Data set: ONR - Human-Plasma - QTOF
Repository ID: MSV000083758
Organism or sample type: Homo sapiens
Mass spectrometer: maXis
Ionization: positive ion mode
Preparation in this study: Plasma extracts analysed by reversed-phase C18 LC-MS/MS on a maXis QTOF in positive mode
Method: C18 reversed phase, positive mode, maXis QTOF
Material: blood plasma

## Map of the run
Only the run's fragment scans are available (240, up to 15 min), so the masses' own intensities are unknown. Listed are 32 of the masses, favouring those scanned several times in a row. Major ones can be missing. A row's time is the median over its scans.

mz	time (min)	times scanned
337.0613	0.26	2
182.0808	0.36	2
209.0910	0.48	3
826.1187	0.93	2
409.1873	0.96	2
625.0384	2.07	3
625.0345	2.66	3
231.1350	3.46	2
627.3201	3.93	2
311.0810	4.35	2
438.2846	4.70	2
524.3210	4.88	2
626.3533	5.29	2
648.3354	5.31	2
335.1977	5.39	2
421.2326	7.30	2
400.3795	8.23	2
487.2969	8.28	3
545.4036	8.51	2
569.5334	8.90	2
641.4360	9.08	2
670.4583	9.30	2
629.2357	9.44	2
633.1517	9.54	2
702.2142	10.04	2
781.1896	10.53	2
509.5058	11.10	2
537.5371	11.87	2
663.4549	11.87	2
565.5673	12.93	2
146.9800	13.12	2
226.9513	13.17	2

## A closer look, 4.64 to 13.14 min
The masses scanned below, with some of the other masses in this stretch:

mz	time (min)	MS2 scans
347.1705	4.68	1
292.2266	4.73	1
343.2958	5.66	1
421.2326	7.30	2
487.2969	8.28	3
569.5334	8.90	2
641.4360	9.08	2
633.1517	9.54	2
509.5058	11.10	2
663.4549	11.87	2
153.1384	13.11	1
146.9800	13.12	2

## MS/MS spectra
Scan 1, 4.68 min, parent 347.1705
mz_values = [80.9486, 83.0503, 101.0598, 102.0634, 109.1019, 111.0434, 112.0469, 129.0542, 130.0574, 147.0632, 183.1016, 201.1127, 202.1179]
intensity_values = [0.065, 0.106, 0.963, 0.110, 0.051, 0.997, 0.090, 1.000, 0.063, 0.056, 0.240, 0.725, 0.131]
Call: C16H27O8+; most likely C16H26O8 as [M+H]+. No structure assigned.
Peaks:
- 101.0598: C5H9O2+
- 109.1019: C8H13+
- 111.0434: C6H7O2+
- 129.0542: C6H9O3+
- 183.1016: C10H15O3+
- 201.1127: C10H17O4+
Structure candidates for C16H26O8 [M+H]+, most likely first:
- 6-[4-(5-carboxypentanoyloxy)butoxy]-6-oxohexanoic acid, O=C(O)CCCCC(=O)OCCCCOC(=O)CCCCC(=O)O 46%
- 6-[3-(5-carboxypentanoyloxy)butoxy]-6-oxohexanoic acid, CC(CCOC(=O)CCCCC(=O)O)OC(=O)CCCCC(=O)O 15%
- CC(COC(=O)CCCCC(=O)O)COC(=O)CCCCC(=O)O 5%
- none of these 34%

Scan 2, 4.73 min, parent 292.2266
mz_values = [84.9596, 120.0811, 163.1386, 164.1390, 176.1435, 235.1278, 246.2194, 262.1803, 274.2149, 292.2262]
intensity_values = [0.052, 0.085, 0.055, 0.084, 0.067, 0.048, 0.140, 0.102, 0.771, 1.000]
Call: C18H30NO2+; most likely C18H29NO2 as [M+H]+. No structure assigned.
Peaks:
- 120.0811: C8H10N+
- 176.1435: C12H18N+
- 262.1803: C16H24NO2+
- 274.2149: C18H28NO+
- 292.2262: C18H30NO2+ precursor

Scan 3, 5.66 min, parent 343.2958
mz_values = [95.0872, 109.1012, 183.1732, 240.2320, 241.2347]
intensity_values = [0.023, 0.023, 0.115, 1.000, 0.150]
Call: The ion is C19H39N2O3+. Class: Carboxylic acids and derivatives.
Peaks:
- 183.1732: C12H23O+
- 240.2320: C15H30NO+

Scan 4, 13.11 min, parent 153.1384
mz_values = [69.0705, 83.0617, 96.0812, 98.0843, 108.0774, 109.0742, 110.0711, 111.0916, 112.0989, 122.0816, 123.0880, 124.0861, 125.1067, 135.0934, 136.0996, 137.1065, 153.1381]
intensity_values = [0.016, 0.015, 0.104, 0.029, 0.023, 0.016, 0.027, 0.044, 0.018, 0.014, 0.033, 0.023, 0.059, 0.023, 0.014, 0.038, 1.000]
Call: [M+H]+ of C9H16N2. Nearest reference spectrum 1,8-Diazabicyclo[5.4.0]undec-7-ene, C1CCCCN2CCCN=C12; the fit is partial, so an isomer is as likely. (Organoheterocyclic compounds > Azepanes).
Peaks:
- 69.0705: C5H9+
- 96.0812: C6H10N+
- 111.0916: C6H11N2+
- 125.1067: C7H13N2+
- 153.1381: C9H17N2+ precursor

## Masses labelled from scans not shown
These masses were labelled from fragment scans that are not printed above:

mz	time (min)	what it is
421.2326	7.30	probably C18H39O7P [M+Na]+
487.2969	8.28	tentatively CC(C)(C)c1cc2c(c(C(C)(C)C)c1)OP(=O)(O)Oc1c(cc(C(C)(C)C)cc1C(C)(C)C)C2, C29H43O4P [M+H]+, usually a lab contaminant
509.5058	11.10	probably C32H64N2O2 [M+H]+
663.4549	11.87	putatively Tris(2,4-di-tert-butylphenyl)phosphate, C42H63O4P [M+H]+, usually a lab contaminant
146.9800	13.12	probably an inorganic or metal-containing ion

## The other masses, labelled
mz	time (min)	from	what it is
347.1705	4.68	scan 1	probably C16H26O8 [M+H]+
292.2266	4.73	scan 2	probably C18H29NO2 [M+H]+
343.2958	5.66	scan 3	C19H39N2O3+
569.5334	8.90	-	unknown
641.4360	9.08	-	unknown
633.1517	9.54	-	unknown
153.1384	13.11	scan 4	tentatively 1,8-Diazabicyclo[5.4.0]undec-7-ene or an isomer, C9H16N2 [M+H]+, usually a lab contaminant